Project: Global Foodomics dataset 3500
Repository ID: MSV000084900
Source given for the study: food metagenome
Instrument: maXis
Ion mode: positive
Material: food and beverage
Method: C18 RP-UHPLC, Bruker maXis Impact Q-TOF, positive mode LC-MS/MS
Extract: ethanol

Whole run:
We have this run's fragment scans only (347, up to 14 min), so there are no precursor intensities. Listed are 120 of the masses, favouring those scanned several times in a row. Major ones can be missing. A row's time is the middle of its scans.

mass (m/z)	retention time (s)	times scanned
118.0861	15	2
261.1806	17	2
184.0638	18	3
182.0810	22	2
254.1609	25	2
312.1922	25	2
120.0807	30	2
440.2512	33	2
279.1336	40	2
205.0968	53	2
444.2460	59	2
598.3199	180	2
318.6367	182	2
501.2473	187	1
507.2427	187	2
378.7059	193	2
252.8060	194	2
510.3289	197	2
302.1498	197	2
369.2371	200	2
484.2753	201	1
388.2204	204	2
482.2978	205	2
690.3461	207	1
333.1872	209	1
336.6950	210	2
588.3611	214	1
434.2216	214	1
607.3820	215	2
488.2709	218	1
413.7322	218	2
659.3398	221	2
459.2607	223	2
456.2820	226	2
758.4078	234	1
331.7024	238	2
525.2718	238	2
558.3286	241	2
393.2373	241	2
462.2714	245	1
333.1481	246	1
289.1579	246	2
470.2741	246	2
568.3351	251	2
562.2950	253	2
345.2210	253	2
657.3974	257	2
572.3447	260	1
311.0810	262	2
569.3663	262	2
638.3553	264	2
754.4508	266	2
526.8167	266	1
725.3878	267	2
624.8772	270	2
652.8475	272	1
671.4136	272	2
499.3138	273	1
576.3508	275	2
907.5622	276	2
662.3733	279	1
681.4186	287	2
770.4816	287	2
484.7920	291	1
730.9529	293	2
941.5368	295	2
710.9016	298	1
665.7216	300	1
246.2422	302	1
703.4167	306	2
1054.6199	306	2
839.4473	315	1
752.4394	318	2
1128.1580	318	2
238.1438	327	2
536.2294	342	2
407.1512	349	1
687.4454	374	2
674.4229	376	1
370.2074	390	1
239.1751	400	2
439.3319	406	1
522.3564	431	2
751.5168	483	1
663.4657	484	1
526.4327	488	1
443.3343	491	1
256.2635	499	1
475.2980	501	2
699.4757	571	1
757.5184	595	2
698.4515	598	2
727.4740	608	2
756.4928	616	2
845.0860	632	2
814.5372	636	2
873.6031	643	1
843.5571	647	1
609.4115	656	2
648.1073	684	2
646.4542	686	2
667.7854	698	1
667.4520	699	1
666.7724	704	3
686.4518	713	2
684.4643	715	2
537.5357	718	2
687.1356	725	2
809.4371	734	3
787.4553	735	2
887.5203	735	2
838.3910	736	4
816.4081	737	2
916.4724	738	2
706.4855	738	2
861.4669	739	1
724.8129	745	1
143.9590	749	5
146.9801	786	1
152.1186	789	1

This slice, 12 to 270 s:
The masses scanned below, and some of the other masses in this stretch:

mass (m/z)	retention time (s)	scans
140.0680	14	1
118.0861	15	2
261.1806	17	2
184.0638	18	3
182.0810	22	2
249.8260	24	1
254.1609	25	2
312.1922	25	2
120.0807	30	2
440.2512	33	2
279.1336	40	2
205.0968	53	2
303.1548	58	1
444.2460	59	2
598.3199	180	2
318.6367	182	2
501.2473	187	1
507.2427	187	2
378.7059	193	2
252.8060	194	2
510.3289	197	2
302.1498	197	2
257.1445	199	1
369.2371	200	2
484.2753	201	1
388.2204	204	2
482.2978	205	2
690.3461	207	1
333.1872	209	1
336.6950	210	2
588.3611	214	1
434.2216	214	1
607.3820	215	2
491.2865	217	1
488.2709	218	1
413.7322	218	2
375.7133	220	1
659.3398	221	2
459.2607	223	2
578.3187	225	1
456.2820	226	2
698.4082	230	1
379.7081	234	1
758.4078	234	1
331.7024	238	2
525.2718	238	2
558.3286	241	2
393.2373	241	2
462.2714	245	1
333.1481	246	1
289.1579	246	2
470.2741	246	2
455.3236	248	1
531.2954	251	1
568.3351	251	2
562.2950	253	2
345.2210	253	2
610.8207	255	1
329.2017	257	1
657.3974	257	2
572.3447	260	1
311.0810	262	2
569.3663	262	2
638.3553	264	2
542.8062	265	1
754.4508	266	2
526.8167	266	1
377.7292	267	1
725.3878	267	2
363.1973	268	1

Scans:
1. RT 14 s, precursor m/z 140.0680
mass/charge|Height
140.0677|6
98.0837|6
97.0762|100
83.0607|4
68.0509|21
The ion is C5H11NNaO2+. This ion alone may not settle the call. Some main peaks are unassigned, so the spectrum may be mixed.

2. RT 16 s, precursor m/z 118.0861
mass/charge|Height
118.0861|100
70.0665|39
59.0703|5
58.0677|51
The ion is C5H12NO2+.

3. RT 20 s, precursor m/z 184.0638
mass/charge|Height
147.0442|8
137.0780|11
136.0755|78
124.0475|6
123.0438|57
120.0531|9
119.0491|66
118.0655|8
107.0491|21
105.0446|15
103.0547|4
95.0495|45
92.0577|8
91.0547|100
Ion formula probably C5H14NO4S+. This scan alone may not settle the call. Some main peaks are unassigned, so the spectrum may be mixed.

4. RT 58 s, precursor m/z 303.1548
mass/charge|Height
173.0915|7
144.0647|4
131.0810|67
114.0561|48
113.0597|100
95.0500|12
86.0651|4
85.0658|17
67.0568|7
Likely CC(=O)NC(CCCN(O)C(=O)C=C(C)CCO)C(=O)O (C13H22N2O6, [M+H]+).
Structure candidates for C13H22N2O6 [M+H]+, most likely first: CC(=O)NC(CCCN(O)C(=O)C=C(C)CCO)C(=O)O 75%; something else 25%

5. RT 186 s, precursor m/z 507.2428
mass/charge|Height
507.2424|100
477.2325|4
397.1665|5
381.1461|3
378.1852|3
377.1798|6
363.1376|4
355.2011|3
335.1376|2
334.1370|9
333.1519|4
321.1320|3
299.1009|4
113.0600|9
Losses from the precursor: CH2O to 477.2325. Ion formula probably C22H36N4NaO8+. This scan alone may not settle the call.

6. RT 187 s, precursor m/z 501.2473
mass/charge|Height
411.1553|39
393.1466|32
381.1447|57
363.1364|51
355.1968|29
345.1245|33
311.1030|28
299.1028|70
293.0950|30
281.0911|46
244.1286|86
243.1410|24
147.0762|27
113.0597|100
C24H33N6O6+; most likely C24H32N6O6 as [M+H]+. No structure assigned. This scan alone may not settle the call.
Structure candidates for C24H32N6O6 [M+H]+, most likely first: CC(N)C(=O)NC(Cc1c[nH]c2ccccc12)C(=O)N1CCCC1C(=O)NC(CCC(N)=O)C(=O)O (in silico) 18%; something else 82%

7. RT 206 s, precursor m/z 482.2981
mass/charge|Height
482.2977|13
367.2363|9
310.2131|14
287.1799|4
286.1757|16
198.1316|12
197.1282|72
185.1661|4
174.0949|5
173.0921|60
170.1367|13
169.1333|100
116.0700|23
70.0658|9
C23H40N5O6+; most likely C23H39N5O6 as [M+H]+. No structure assigned.
Structure candidates for C23H39N5O6 [M+H]+, most likely first: CC(C)CC(NC(=O)C(NC(=O)C1CCCN1)C(C)C)C(=O)NCC(=O)N1CCCC1C(=O)O (in silico) 15%; something else 85%

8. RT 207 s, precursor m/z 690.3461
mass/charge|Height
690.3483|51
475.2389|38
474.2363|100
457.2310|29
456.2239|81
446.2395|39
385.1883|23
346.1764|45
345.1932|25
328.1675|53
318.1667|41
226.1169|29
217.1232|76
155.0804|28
Unassigned.

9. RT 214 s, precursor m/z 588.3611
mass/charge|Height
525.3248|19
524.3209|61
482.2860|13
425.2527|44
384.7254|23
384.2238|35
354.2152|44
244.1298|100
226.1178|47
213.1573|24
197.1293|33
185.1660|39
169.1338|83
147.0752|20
No annotation.

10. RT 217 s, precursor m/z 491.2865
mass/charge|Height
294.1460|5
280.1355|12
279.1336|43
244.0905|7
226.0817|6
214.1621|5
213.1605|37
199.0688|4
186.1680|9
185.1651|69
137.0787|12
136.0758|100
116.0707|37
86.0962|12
Fragment formulas: 185.1651 C10H21N2O+, 136.0758 C8H10NO+. C25H39N4O6+; most likely C25H38N4O6 as [M+H]+. No structure assigned.
Structure candidates for C25H38N4O6 [M+H]+, most likely first: CC(C)CC(N)C(=O)NC(C(=O)NC(Cc1ccc(O)cc1)C(=O)N1CCCC1C(=O)O)C(C)C (in silico) 8%; CCC(C)C(N)C(=O)NC(C(=O)NC(Cc1ccc(O)cc1)C(=O)N1CCCC1C(=O)O)C(C)C (in silico) 3%; something else 89%

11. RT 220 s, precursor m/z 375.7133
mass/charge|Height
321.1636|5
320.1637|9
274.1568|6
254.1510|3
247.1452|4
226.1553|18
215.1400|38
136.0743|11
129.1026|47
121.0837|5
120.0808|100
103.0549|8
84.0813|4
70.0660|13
Fragments with one fitting formula: 129.1026 C6H13N2O+, 120.0808 C8H10N+, 103.0549 C8H7+, 70.0660 C4H8N+. Possible markers: 120.0808 (phenylalanine immonium).

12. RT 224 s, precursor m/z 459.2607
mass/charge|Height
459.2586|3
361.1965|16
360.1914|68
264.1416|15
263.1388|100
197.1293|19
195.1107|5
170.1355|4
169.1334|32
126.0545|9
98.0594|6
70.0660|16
C24H35N4O5+; most likely C24H34N4O5 as [M+H]+. No structure assigned.
Structure candidates for C24H34N4O5 [M+H]+, most likely first: CC(C)C(N)C(=O)N1CCCC1C(=O)N1CCCC1C(=O)NC(Cc1ccccc1)C(=O)O (in silico) 22%; something else 78%

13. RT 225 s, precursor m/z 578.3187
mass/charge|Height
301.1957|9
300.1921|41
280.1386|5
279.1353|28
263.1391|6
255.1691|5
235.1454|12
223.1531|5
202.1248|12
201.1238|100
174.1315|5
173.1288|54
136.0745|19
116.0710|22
The ion is C28H44N5O8+. Likely class: Carboxylic acids and derivatives.

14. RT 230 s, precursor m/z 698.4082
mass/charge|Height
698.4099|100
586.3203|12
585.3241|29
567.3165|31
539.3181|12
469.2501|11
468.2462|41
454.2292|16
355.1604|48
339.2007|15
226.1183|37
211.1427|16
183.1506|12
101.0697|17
C32H56N7O10+; most likely C32H55N7O10 as [M+H]+. No structure assigned. Likely class: Carboxylic acids and derivatives.

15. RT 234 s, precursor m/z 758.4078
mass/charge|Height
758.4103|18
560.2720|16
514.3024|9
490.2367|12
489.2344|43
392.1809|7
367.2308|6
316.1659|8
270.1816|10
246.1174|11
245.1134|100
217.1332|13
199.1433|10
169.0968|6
C37H56N7O10+; most likely C37H55N7O10 as [M+H]+. No structure assigned. Likely class: Carboxylic acids and derivatives.
Structure candidates for C37H55N7O10 [M+H]+, most likely first: CC(NC(=O)C(NC(=O)C(N)C(C)C)C(C)C)C(=O)N1CCCC1C(=O)NC(Cc1ccccc1)C(=O)N1CCCC1C(=O)NC(CCC(=O)O)C(=O)O (in silico) 12%; something else 88%

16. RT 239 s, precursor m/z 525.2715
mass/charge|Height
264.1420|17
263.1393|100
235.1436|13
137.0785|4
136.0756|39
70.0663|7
Assigned product ions: 263.1393 C14H19N2O3+, 235.1436 C13H19N2O2+, 136.0756 C8H10NO+. The ion is C28H37N4O6+.

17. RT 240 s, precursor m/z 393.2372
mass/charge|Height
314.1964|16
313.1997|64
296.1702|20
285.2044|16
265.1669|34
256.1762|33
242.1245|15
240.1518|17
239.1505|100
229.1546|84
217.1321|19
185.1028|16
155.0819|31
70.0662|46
No confident match or formula.

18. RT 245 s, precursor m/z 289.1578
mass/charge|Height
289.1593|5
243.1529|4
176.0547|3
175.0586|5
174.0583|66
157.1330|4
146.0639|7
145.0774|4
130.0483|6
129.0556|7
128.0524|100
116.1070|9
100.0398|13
C13H25N2O3S+; most likely C13H24N2O3S as [M+H]+. No structure assigned. Likely class: Carboxylic acids and derivatives.
Structure candidates for C13H24N2O3S [M+H]+, most likely first: CCCCCC(=O)NCC1NC(C(=O)O)C(C)(C)S1 (in silico) 12%; something else 88%

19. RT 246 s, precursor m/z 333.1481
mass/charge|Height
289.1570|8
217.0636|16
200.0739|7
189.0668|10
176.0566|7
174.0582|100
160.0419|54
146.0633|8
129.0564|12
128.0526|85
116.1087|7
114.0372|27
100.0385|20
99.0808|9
Fragment formulas: 174.0582 C7H12NO2S+, 128.0526 C6H10NS+. C14H25N2O5S+; most likely C14H24N2O5S as [M+H]+. No structure assigned.
Structure candidates for C14H24N2O5S [M+H]+, most likely first: CC1(C)SC2C(NC(O)CCCCCO)C(=O)N2C1C(=O)O 19%; something else 81%

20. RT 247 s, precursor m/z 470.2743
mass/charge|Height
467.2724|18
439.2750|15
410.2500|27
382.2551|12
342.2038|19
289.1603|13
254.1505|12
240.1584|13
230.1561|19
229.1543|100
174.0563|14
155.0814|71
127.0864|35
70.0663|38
No confident match or formula.

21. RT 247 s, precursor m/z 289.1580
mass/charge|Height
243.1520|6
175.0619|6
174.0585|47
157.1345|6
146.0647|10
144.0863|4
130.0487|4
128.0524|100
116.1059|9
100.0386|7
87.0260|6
C13H25N2O3S+; most likely C13H24N2O3S as [M+H]+. No structure assigned. Likely class: Carboxylic acids and derivatives. This scan alone may not settle the call.
Structure candidates for C13H24N2O3S [M+H]+, most likely first: CCCCCC(=O)NCC1NC(C(=O)O)C(C)(C)S1 (in silico) 10%; something else 90%

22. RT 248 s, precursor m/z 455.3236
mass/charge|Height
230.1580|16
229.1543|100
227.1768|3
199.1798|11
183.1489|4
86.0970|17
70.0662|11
Assigned product ions: 229.1543 C11H21N2O3+, 86.0970 C5H12N+. The ion is C23H43N4O5+.

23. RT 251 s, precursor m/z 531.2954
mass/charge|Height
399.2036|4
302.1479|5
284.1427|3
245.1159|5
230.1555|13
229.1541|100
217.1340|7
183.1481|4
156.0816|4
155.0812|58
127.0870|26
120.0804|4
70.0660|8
Fragments with one fitting formula: 127.0870 C6H11N2O+, 70.0660 C4H8N+.

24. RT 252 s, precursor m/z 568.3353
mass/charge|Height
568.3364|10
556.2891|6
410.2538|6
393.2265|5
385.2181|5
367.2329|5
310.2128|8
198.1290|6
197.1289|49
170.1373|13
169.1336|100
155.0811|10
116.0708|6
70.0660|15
Fragments with one fitting formula: 116.0708 C5H10NO2+, 70.0660 C4H8N+. Possible markers: 70.0660 (proline immonium).

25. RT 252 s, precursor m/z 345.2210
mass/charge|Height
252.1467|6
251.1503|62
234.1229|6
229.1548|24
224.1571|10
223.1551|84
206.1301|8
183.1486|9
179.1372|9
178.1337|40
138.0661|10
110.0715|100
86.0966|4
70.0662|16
Reads as magnesium adduct ion (MgC13H34N2O5Na+).

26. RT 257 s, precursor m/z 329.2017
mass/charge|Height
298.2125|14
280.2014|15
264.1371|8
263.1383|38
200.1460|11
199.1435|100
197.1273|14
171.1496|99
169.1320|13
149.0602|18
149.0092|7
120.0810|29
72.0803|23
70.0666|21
Fragments with one fitting formula: 171.1496 C9H19N2O+, 120.0810 C8H10N+, 72.0803 C4H10N+. Possible markers: 120.0810 (phenylalanine immonium).

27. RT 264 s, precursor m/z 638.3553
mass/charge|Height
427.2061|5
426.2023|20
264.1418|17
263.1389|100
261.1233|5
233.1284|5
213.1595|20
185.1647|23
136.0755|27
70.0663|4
C34H48N5O7+; most likely C34H47N5O7 as [M+H]+. No structure assigned.

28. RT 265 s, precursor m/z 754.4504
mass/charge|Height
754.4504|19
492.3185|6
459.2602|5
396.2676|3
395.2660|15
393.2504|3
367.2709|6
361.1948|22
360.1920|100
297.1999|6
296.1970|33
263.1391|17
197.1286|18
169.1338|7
Ion formula probably C39H60N7O8+.
Structure candidates for C39H59N7O8 [M+H]+, most likely first: CC(C)C(NC(=O)C1CCCN1)C(=O)NC(C(=O)NC(C(=O)N1CCCC1C(=O)N1CCCC1C(=O)NC(Cc1ccccc1)C(=O)O)C(C)C)C(C)C (in silico) 7%; CC(C)C(N)C(=O)N1CCCC1C(=O)NC(C(=O)NC(C(=O)N1CCCC1C(=O)N1CCCC1C(=O)NC(Cc1ccccc1)C(=O)O)C(C)C)C(C)C (in silico) 3%; something else 90%

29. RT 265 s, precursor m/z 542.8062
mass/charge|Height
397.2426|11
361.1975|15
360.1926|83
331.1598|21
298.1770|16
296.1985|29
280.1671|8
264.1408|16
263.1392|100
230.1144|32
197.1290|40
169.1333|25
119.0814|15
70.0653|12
Fragments with one fitting formula: 119.0814 C4H11N2O2+, 70.0653 C4H8N+.

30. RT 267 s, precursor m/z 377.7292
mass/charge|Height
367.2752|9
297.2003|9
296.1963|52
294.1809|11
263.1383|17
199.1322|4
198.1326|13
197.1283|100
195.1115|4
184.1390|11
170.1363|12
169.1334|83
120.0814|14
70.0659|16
Fragments with one fitting formula: 120.0814 C8H10N+, 70.0659 C4H8N+. Possible markers: 70.0659 (proline immonium).

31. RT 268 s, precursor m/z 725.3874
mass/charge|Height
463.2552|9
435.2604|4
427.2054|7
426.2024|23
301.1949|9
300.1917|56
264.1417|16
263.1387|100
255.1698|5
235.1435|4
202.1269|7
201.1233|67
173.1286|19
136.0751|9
C37H53N6O9+; most likely C37H52N6O9 as [M+H]+. No structure assigned.
Structure candidates for C37H52N6O9 [M+H]+, most likely first: CC(C)CC(NC(=O)C(N)CO)C(=O)NC(C(=O)NC(Cc1ccc(O)cc1)C(=O)N1CCCC1C(=O)NC(Cc1ccccc1)C(=O)O)C(C)C (in silico) 10%; something else 90%

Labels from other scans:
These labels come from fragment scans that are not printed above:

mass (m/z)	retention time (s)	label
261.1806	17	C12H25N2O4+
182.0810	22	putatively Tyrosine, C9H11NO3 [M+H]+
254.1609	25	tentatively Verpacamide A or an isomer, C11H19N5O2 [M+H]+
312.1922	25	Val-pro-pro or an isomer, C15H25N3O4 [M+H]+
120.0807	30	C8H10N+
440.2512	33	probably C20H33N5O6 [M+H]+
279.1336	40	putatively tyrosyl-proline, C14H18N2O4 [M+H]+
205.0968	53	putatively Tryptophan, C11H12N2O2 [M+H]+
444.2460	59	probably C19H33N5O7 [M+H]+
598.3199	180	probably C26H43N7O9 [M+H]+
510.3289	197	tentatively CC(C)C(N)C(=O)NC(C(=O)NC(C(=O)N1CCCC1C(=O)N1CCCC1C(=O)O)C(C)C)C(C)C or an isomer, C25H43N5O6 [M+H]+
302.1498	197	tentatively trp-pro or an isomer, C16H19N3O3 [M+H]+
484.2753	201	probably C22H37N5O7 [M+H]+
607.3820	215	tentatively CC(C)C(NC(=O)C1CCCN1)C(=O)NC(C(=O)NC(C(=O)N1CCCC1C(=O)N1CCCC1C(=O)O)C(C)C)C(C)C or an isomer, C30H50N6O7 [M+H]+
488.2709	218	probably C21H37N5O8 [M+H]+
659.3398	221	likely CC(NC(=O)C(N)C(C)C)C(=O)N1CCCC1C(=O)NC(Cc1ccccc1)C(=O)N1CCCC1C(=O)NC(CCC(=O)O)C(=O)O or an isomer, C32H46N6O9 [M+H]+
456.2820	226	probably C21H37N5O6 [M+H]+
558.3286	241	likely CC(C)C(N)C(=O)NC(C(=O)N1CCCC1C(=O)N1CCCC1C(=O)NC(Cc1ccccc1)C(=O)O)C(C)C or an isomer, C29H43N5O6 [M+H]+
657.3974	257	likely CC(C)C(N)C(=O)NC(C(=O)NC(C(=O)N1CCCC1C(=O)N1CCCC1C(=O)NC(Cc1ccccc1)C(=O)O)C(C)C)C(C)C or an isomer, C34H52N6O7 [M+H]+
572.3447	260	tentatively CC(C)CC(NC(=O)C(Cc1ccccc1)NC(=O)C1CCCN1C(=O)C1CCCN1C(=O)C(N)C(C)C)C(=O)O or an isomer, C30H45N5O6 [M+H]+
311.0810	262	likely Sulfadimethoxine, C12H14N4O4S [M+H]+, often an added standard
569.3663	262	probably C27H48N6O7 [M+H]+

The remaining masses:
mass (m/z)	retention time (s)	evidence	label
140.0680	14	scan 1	probably C5H11NNaO2+ (the spectrum may be mixed)
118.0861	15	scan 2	probably C5H12NO2+
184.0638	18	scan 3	tentatively C5H14NO4S+ (the spectrum may be mixed)
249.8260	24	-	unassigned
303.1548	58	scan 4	likely CC(=O)NC(CCCN(O)C(=O)C=C(C)CCO)C(=O)O, C13H22N2O6 [M+H]+
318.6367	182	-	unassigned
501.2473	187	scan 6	probably C24H32N6O6 [M+H]+
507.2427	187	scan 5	tentatively C22H36N4NaO8+
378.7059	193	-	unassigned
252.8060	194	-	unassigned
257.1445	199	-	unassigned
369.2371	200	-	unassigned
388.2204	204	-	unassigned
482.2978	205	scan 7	probably C23H39N5O6 [M+H]+
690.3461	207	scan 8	unassigned
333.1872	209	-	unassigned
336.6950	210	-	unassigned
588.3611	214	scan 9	unassigned
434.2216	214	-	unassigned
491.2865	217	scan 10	probably C25H38N4O6 [M+H]+
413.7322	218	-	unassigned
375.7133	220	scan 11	unassigned
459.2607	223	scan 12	probably C24H34N4O5 [M+H]+
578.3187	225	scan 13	C28H44N5O8+
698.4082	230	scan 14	probably C32H55N7O10 [M+H]+
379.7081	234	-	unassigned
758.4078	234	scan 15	probably C37H55N7O10 [M+H]+
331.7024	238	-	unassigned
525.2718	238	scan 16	C28H37N4O6+
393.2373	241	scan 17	unassigned
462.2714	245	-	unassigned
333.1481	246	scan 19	probably C14H24N2O5S [M+H]+
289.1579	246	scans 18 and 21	probably C13H24N2O3S [M+H]+
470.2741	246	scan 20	unassigned
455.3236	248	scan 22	C23H43N4O5+
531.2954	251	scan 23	unassigned
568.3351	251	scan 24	unassigned
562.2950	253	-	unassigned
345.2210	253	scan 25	probably a magnesium adduct ion
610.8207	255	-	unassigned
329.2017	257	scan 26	unassigned
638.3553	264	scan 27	probably C34H47N5O7 [M+H]+
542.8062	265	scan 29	unassigned
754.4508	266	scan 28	tentatively C39H60N7O8+
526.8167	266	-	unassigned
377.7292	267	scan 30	unassigned
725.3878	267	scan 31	probably C37H52N6O9 [M+H]+
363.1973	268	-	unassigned